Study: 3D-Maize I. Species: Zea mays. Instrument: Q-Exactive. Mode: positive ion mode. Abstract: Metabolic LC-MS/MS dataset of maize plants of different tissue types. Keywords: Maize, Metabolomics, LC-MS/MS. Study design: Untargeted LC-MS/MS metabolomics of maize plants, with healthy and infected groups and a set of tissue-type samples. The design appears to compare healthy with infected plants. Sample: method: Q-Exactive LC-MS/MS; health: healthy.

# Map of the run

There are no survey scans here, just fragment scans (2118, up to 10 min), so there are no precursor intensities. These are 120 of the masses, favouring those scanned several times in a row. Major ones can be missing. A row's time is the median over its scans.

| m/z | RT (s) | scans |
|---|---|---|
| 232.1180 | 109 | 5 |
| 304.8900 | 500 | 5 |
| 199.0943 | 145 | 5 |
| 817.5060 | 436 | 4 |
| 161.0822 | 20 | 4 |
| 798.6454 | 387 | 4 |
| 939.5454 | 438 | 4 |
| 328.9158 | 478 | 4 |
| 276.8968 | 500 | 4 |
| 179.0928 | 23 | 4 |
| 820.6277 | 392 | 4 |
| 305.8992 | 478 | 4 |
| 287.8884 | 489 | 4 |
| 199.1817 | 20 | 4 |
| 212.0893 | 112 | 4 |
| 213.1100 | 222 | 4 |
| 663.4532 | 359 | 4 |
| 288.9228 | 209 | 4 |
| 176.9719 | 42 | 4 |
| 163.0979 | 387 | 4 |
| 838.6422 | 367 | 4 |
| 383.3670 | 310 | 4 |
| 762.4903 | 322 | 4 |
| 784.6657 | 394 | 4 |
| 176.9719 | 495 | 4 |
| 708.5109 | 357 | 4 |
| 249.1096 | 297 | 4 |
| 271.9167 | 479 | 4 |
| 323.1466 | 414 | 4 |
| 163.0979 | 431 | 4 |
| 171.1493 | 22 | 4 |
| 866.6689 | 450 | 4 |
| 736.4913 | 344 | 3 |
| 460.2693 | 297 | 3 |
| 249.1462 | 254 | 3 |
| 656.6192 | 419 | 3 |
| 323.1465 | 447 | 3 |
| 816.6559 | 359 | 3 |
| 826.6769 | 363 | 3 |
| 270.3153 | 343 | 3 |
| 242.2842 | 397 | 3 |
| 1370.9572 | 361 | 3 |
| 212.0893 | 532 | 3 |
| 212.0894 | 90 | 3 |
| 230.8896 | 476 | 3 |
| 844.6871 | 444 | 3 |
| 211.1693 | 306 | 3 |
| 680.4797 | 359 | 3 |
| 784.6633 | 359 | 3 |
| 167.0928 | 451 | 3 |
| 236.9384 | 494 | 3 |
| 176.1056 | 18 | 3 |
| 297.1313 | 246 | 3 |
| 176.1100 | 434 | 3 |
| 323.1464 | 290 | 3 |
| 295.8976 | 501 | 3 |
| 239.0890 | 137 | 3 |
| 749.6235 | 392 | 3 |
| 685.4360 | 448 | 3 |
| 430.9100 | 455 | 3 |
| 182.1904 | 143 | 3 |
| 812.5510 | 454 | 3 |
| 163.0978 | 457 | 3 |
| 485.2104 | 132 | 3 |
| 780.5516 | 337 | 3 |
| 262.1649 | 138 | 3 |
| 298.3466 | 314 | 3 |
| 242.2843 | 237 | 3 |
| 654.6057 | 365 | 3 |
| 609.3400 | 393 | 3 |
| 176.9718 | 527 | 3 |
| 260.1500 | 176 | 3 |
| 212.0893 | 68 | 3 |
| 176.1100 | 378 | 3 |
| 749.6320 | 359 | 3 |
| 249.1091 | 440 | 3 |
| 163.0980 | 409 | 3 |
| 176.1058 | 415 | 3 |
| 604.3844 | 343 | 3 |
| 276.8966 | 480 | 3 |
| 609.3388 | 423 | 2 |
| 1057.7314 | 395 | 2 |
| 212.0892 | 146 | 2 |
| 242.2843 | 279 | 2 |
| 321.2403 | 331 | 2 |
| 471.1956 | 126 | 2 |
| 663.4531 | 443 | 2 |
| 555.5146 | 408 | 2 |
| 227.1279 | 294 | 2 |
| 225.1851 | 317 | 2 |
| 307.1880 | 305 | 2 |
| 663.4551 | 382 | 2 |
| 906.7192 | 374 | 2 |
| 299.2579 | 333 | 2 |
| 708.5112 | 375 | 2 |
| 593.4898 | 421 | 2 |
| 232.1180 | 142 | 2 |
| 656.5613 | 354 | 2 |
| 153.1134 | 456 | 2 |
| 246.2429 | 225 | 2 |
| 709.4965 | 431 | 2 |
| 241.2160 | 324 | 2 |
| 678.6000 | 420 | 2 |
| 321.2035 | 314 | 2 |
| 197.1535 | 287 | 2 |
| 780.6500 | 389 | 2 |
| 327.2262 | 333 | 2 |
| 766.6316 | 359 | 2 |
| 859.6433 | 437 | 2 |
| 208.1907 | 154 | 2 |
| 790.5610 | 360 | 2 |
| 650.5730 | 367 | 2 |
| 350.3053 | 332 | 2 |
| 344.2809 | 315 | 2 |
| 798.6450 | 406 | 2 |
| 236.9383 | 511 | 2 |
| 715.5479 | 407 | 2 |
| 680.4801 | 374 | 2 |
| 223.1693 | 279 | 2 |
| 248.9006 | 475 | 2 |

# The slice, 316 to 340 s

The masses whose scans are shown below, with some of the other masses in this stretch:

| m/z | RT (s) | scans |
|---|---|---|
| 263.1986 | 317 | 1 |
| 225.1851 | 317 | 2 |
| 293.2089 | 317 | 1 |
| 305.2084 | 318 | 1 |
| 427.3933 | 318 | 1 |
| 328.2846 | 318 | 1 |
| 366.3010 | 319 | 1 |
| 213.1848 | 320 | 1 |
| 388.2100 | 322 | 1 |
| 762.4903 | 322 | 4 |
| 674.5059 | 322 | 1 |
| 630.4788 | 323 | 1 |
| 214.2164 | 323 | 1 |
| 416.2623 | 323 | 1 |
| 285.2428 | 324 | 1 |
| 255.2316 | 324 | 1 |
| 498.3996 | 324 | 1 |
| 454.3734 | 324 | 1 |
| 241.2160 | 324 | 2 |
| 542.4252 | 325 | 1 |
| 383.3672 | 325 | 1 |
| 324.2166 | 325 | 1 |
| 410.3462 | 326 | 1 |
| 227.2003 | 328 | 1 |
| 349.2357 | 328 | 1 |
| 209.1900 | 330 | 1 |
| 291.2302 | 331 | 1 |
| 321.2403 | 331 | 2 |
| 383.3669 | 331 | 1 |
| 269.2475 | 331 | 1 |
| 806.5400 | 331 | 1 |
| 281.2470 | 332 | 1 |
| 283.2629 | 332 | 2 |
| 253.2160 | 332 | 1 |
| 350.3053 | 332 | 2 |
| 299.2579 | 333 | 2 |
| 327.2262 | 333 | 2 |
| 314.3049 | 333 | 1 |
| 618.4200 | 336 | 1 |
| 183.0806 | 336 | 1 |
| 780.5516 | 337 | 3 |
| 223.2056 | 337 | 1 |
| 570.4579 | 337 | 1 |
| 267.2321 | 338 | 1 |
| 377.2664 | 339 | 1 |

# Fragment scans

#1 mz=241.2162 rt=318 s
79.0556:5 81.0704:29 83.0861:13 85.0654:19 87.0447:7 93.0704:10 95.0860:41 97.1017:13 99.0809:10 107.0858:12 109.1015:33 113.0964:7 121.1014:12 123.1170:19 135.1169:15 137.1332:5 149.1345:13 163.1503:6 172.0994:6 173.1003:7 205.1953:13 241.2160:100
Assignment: Composition C15H29O2+; not identified further.
Peaks:
- 79.0556 C6H7+
- 81.0704 C6H9+
- 83.0861 C6H11+
- 85.0654 C5H9O+
- 87.0447 C4H7O2+
- 93.0704 C7H9+
- 95.0860 C7H11+
- 97.1017 C7H13+
- 99.0809 C6H11O+
- 107.0858 C8H11+
- 109.1015 C8H13+
- 113.0964 C7H13O+
- 121.1014 C9H13+
- 123.1170 C9H15+
- 137.1332 C10H17+
- 205.1953 C15H25+ (2 H2O lost)
- 241.2160 C15H29O2+ precursor

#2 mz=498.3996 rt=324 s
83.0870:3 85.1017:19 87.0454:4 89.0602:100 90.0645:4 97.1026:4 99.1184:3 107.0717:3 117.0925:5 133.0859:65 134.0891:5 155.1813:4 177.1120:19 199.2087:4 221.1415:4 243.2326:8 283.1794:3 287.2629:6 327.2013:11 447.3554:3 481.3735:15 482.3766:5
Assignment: Tentatively CCCCCCCCCCCOCCOCCOCCOCCOCCOCCOCCO or a related isomer (C25H52O8, [M+NH4]+). Class: Organooxygen compounds.
Peaks:
- 85.1017 C6H13+
- 89.0602 C4H9O2+
- 117.0925 C6H13O2+
- 133.0859 C6H13O3+
- 177.1120 C8H17O4+
- 243.2326 C15H31O2+
- 327.2013 C14H31O8+
- 481.3735 C25H53O8+ (NH3 lost)

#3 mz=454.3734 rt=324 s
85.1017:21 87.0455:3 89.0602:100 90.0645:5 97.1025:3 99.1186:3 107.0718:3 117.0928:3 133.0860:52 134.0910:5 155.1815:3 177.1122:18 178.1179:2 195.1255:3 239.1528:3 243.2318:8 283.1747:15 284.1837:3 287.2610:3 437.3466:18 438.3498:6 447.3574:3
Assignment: Tentatively CCCCCCCCCCCOCCOCCOCCOCCOCCOCCO or a related isomer (C23H48O7, [M+NH4]+). Class: Organooxygen compounds.
Peaks:
- 85.1017 C6H13+
- 89.0602 C4H9O2+
- 133.0860 C6H13O3+
- 177.1122 C8H17O4+
- 243.2318 C15H31O2+

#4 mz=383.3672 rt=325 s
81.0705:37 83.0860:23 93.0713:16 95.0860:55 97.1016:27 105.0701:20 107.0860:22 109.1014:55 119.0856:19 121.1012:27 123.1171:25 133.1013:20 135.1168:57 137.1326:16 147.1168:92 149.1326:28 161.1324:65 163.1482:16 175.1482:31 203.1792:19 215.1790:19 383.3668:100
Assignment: Composition C28H47+; not identified further. Class: Steroids and steroid derivatives.
Possible structures (probability):
- Campesterol, CC(C)C(C)CCC(C)C1CCC2C3CC=C4CC(O)CCC4(C)C3CCC12C as [M+H-H2O]+ 0.26
- 6alpha-hydroxycampestanol, CC(C)C(C)CCC(C)C1CCC2C3CC(O)C4CC(O)CCC4(C)C3CCC12C as [M+H-2H2O]+ 0.04
- none of these 0.70
Peaks:
- 81.0705 C6H9+
- 83.0860 C6H11+
- 93.0713 C7H9+
- 95.0860 C7H11+
- 97.1016 C7H13+
- 105.0701 C8H9+
- 107.0860 C8H11+
- 109.1014 C8H13+
- 119.0856 C9H11+
- 121.1012 C9H13+
- 123.1171 C9H15+
- 133.1013 C10H13+
- 135.1168 C10H15+
- 137.1326 C10H17+
- 147.1168 C11H15+
- 149.1326 C11H17+
- 161.1324 C12H17+
- 163.1482 C12H19+
- 175.1482 C13H19+
- 383.3668 C28H47+ precursor

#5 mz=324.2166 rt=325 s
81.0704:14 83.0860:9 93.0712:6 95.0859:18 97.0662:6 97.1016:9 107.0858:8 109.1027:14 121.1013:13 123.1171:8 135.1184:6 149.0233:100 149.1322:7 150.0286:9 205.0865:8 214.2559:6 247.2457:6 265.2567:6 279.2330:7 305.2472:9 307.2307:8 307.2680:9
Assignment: Composition C18H30NO4+; not identified further. Class: Benzene and substituted derivatives.
Peaks:
- 81.0704 C6H9+
- 83.0860 C6H11+
- 93.0712 C7H9+
- 95.0859 C7H11+
- 97.0662 C6H9O+
- 97.1016 C7H13+
- 107.0858 C8H11+
- 109.1027 C8H13+
- 121.1013 C9H13+
- 123.1171 C9H15+
- 135.1184 C10H15+
- 149.0233 C8H5O3+
- 149.1322 C11H17+

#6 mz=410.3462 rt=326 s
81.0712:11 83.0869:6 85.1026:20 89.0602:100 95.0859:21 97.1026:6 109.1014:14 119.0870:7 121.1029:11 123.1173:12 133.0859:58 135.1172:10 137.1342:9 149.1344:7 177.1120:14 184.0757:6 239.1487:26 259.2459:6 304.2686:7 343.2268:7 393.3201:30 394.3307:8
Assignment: C21H48NO6+; most likely C21H44O6 as [M+NH4]+. No structure assigned. Class: Organooxygen compounds. A better scan would help confirm this.
Possible structures for C21H44O6 [M+NH4]+ (probability):
- 2-[2-[2-[2-(2-undecoxyethoxy)ethoxy]ethoxy]ethoxy]ethanol, CCCCCCCCCCCOCCOCCOCCOCCOCCO 0.44
- none of these 0.56
Peaks:
- 81.0712 C6H9+
- 83.0869 C6H11+
- 85.1026 C6H13+
- 95.0859 C7H11+
- 109.1014 C8H13+
- 119.0870 C9H11+
- 123.1173 C9H15+
- 135.1172 C10H15+

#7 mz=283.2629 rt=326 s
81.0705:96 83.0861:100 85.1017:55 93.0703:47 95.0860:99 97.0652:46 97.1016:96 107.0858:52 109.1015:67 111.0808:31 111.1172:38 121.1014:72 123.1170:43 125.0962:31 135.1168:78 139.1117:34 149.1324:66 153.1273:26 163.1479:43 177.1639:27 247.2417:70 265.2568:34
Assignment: [M+H]+ of C18H34O2. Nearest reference: FA 18:1; the fit is partial. Compound class: fatty acid.
Peaks:
- 81.0705 C6H9+
- 83.0861 C6H11+
- 85.1017 C6H13+
- 93.0703 C7H9+
- 95.0860 C7H11+
- 97.0652 C6H9O+
- 97.1016 C7H13+
- 107.0858 C8H11+
- 109.1015 C8H13+
- 111.0808 C7H11O+
- 111.1172 C8H15+
- 121.1014 C9H13+
- 123.1170 C9H15+
- 125.0962 C8H13O+
- 135.1168 C10H15+
- 139.1117 C9H15O+
- 149.1324 C11H17+

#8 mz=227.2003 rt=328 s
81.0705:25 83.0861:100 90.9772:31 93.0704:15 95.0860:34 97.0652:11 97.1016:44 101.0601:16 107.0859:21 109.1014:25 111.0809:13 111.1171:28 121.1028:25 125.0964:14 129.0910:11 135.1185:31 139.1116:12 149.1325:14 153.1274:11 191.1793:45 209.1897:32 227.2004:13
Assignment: C14H27O2+; most likely C14H26O2 as [M+H]+. No structure assigned.
Possible structures (probability):
- delta-Tetradecalactone, CCCCCCCCCC1CCCC(=O)O1 as [M+H]+ 0.25
- gamma-Tetradecalactone, CCCCCCCCCCC1CCC(=O)O1 as [M+H]+ 0.07
- hydroxytetradecanoate, CCCCCCCCCCCC(O)CC(=O)O as [M+H-H2O]+ 0.06
- none of these 0.62
Peaks:
- 81.0705 C6H9+
- 83.0861 C6H11+
- 93.0704 C7H9+
- 95.0860 C7H11+
- 97.0652 C6H9O+
- 97.1016 C7H13+
- 101.0601 C5H9O2+
- 107.0859 C8H11+
- 109.1014 C8H13+
- 111.0809 C7H11O+
- 111.1171 C8H15+
- 125.0964 C8H13O+
- 129.0910 C7H13O2+ (C7H14 lost)
- 139.1116 C9H15O+ (C5H12O lost)
- 149.1325 C11H17+
- 153.1274 C10H17O+ (C4H10O lost)
- 227.2004 C14H27O2+ precursor

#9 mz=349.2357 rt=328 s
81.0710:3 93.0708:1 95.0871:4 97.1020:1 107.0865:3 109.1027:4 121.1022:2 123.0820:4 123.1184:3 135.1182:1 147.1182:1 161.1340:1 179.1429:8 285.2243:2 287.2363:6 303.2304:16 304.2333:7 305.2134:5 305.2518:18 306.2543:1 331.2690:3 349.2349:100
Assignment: C19H34NaO4+; most likely C19H34O4 as [M+Na]+. No structure assigned.

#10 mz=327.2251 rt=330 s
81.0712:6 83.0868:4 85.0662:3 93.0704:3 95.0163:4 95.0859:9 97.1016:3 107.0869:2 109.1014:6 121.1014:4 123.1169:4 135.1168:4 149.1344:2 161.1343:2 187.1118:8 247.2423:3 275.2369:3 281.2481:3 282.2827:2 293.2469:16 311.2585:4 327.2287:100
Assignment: Comes out with scan 7, and the two masses fit one molecule, C18H34O2, as [M+H]+ there and [M+2Na-H]+ here. Without that clue: Fragments with one fitting formula: 123.1169 C9H15+, 121.1014 C9H13+, 109.1014 C8H13+, 97.1016 C7H13+, 95.0859 C7H11+, 93.0704 C7H9+.

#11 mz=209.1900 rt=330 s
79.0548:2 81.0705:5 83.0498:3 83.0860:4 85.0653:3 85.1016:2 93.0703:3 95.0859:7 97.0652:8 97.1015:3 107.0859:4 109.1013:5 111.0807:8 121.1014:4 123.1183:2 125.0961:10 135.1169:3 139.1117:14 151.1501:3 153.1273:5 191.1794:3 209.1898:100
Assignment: Elutes with scan 8, and together they fit one molecule, C14H26O2, as [M+H]+ there and [M+H-H2O]+ here. The ion is then C14H25O+.
Peaks:
- 79.0548 C6H7+
- 81.0705 C6H9+
- 83.0498 C5H7O+
- 83.0860 C6H11+
- 85.0653 C5H9O+
- 85.1016 C6H13+
- 93.0703 C7H9+
- 95.0859 C7H11+
- 97.0652 C6H9O+
- 97.1015 C7H13+
- 107.0859 C8H11+
- 109.1013 C8H13+
- 111.0807 C7H11O+ (C7H14 lost)
- 121.1014 C9H13+ (C5H12O lost)
- 123.1183 C9H15+ (C5H10O lost)
- 125.0961 C8H13O+ (C6H12 lost)
- 135.1169 C10H15+ (C4H10O lost)
- 139.1117 C9H15O+ (C5H10 lost)
- 153.1273 C10H17O+ (C4H8 lost)
- 191.1794 C14H23+ (H2O lost)
- 209.1898 C14H25O+ precursor

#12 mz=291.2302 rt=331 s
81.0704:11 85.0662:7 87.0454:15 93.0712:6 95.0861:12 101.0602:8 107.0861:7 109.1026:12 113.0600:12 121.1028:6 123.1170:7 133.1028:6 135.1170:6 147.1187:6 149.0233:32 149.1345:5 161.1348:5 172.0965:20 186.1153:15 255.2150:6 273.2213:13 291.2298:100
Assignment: Mass differences fit H2O to 273.2213. Fragments with one fitting formula: 135.1170 C10H15+, 123.1170 C9H15+, 101.0602 C5H9O2+, 95.0861 C7H11+, 81.0704 C6H9+.

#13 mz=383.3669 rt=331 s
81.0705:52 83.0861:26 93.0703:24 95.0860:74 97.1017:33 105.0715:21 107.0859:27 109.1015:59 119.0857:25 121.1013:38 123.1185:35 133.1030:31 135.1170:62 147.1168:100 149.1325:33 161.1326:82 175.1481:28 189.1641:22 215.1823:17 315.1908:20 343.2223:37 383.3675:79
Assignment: Composition C28H47+; not identified further. Class: Steroids and steroid derivatives.
Possible structures (probability):
- Campesterol, CC(C)C(C)CCC(C)C1CCC2C3CC=C4CC(O)CCC4(C)C3CCC12C as [M+H-H2O]+ 0.26
- 6alpha-hydroxycampestanol, CC(C)C(C)CCC(C)C1CCC2C3CC(O)C4CC(O)CCC4(C)C3CCC12C as [M+H-2H2O]+ 0.04
- none of these 0.70
Peaks:
- 81.0705 C6H9+
- 83.0861 C6H11+
- 93.0703 C7H9+
- 95.0860 C7H11+
- 97.1017 C7H13+
- 107.0859 C8H11+
- 109.1015 C8H13+
- 119.0857 C9H11+
- 121.1013 C9H13+
- 135.1170 C10H15+
- 147.1168 C11H15+
- 149.1325 C11H17+
- 161.1326 C12H17+
- 175.1481 C13H19+
- 189.1641 C14H21+
- 383.3675 C28H47+ precursor

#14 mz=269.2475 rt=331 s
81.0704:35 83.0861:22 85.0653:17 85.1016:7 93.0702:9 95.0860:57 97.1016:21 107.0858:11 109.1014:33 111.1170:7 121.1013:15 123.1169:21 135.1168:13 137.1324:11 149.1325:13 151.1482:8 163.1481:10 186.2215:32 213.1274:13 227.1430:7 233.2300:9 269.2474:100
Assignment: C17H33O2+; most likely C17H32O2 as [M+H]+. No structure assigned.
Peaks:
- 81.0704 C6H9+
- 83.0861 C6H11+
- 85.0653 C5H9O+
- 85.1016 C6H13+
- 93.0702 C7H9+
- 95.0860 C7H11+
- 97.1016 C7H13+
- 107.0858 C8H11+
- 109.1014 C8H13+
- 111.1170 C8H15+
- 121.1013 C9H13+
- 123.1169 C9H15+
- 135.1168 C10H15+
- 137.1324 C10H17+
- 151.1482 C11H19+
- 269.2474 C17H33O2+ precursor

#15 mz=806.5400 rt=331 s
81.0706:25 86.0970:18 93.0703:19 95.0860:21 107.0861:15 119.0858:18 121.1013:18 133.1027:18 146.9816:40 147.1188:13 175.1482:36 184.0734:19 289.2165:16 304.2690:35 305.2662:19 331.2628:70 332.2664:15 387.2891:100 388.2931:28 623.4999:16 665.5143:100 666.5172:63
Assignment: Tentative composition C45H76NO11+.

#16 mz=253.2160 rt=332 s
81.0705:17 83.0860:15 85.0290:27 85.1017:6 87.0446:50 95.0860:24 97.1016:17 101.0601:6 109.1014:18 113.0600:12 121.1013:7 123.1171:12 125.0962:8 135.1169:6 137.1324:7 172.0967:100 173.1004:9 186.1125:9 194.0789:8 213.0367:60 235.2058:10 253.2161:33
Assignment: Composition C16H29O2+; not identified further.
Peaks:
- 81.0705 C6H9+
- 83.0860 C6H11+
- 85.0290 C4H5O2+
- 85.1017 C6H13+
- 87.0446 C4H7O2+
- 95.0860 C7H11+
- 97.1016 C7H13+
- 101.0601 C5H9O2+
- 109.1014 C8H13+
- 113.0600 C6H9O2+
- 121.1013 C9H13+
- 123.1171 C9H15+
- 125.0962 C8H13O+
- 135.1169 C10H15+
- 137.1324 C10H17+
- 235.2058 C16H27O+ (H2O lost)
- 253.2161 C16H29O2+ precursor

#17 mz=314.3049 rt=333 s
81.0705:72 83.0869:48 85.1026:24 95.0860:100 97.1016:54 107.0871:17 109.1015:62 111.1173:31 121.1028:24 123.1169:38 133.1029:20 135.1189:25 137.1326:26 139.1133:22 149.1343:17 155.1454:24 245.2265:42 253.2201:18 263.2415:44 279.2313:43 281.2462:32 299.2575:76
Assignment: Composition C19H40NO2+; not identified further.
Peaks:
- 81.0705 C6H9+
- 83.0869 C6H11+
- 95.0860 C7H11+
- 97.1016 C7H13+
- 109.1015 C8H13+
- 111.1173 C8H15+
- 123.1169 C9H15+
- 137.1326 C10H17+
- 139.1133 C9H15O+

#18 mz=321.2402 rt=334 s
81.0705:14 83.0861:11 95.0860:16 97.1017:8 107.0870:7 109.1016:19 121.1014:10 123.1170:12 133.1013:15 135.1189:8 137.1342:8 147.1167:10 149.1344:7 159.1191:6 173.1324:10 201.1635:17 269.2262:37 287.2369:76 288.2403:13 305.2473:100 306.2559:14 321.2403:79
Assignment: Tentative composition C18H34NaO3+.

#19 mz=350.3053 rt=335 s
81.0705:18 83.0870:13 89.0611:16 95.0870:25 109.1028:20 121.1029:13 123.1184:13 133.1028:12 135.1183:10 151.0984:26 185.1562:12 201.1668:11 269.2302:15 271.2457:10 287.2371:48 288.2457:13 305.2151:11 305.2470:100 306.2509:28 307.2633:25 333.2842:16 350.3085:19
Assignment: Composition C22H40NO2+; not identified further. A better scan would help confirm this.

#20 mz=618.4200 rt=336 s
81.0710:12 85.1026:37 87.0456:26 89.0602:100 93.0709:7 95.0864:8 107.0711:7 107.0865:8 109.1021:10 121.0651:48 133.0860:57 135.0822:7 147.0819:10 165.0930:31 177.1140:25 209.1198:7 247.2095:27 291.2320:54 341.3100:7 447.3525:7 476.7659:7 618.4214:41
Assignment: C32H60NO10+; most likely C32H56O10 as [M+NH4]+. No structure assigned.
Peaks:
- 81.0710 C6H9+
- 89.0602 C4H9O2+
- 93.0709 C7H9+
- 95.0864 C7H11+
- 107.0711 C4H11O3+
- 107.0865 C8H11+
- 109.1021 C8H13+
- 121.0651 C8H9O+
- 133.0860 C6H13O3+
- 147.0819 C10H11O+
- 291.2320 C19H31O2+
- 618.4214 C32H60NO10+ precursor

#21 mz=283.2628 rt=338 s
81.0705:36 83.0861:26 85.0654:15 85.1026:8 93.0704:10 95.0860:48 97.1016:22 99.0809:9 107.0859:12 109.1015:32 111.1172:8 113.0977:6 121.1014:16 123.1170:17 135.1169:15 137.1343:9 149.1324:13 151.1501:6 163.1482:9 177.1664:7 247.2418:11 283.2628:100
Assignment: C18H35O2+; most likely C18H34O2 as [M+H]+. No structure assigned. Class: Fatty Acyls.
Peaks:
- 81.0705 C6H9+
- 83.0861 C6H11+
- 85.0654 C5H9O+
- 93.0704 C7H9+
- 95.0860 C7H11+
- 97.1016 C7H13+
- 99.0809 C6H11O+
- 107.0859 C8H11+
- 109.1015 C8H13+
- 111.1172 C8H15+
- 121.1014 C9H13+
- 123.1170 C9H15+
- 135.1169 C10H15+
- 149.1324 C11H17+
- 283.2628 C18H35O2+ precursor

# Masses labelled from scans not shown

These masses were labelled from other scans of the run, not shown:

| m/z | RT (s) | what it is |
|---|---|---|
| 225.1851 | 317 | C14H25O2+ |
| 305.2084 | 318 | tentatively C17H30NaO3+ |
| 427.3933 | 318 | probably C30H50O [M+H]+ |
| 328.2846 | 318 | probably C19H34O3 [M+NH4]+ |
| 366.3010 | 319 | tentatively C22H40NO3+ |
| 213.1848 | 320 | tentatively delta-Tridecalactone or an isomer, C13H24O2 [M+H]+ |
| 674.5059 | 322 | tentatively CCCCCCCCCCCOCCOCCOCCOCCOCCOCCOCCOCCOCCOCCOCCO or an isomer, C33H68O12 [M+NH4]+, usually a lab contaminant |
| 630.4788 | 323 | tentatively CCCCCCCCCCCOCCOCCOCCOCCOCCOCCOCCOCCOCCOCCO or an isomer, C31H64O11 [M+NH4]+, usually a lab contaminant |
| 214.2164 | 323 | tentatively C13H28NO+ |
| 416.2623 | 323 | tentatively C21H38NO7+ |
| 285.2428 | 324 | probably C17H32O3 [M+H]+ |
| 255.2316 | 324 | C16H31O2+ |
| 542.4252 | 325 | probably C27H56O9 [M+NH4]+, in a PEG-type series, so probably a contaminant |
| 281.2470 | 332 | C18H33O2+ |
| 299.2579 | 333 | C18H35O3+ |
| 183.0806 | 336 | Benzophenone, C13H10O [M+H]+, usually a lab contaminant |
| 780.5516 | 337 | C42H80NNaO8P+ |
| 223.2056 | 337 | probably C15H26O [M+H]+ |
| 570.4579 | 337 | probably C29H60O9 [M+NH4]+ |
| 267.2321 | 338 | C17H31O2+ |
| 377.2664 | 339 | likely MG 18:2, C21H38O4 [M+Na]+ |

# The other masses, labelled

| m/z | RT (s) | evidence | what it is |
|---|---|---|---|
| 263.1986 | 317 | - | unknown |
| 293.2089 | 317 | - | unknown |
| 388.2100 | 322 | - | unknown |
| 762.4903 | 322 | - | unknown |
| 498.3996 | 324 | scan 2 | tentatively CCCCCCCCCCCOCCOCCOCCOCCOCCOCCOCCO or an isomer, C25H52O8 [M+NH4]+, usually a lab contaminant |
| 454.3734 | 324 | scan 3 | tentatively CCCCCCCCCCCOCCOCCOCCOCCOCCOCCO or an isomer, C23H48O7 [M+NH4]+, usually a lab contaminant |
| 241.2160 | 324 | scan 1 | C15H29O2+ |
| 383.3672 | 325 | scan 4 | C28H47+ |
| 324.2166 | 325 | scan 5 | C18H30NO4+ |
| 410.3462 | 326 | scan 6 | probably C21H44O6 [M+NH4]+, in a PEG-type series, so probably a contaminant |
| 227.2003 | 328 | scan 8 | probably C14H26O2 [M+H]+ |
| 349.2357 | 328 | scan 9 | probably C19H34O4 [M+Na]+ |
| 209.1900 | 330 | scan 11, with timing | probably [M+H-H2O]+ of the molecule that gives 227.2003 (C14H26O2) |
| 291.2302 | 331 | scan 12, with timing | probably [M+Na]+ of the molecule that gives 269.2475 (C17H32O2) |
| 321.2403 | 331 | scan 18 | tentatively C18H34NaO3+ |
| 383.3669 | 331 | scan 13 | C28H47+ |
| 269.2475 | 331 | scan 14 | probably C17H32O2 [M+H]+ |
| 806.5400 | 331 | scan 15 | tentatively C45H76NO11+ |
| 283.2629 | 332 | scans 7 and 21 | tentatively FA 18:1 or an isomer, C18H34O2 [M+H]+ |
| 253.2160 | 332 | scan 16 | C16H29O2+ |
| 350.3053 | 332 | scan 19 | probably C22H40NO2+ |
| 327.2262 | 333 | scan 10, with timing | probably [M+2Na-H]+ of the molecule that gives 283.2629 (tentatively FA 18:1 or an isomer) |
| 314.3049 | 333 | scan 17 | C19H40NO2+ |
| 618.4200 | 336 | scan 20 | probably C32H56O10 [M+NH4]+ |

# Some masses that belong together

- At 328 s, 2 masses probably come from one molecule, C14H26O2: 227.2003 [M+H]+ and 209.1900 [M+H-H2O]+.
- At 331 s, 2 masses probably come from one molecule, C17H32O2: 269.2475 [M+H]+ and 291.2302 [M+Na]+.
- At 332 s, 2 masses probably come from one molecule, tentatively FA 18:1 or an isomer (C18H34O2): 283.2629 [M+H]+ and 327.2262 [M+2Na-H]+.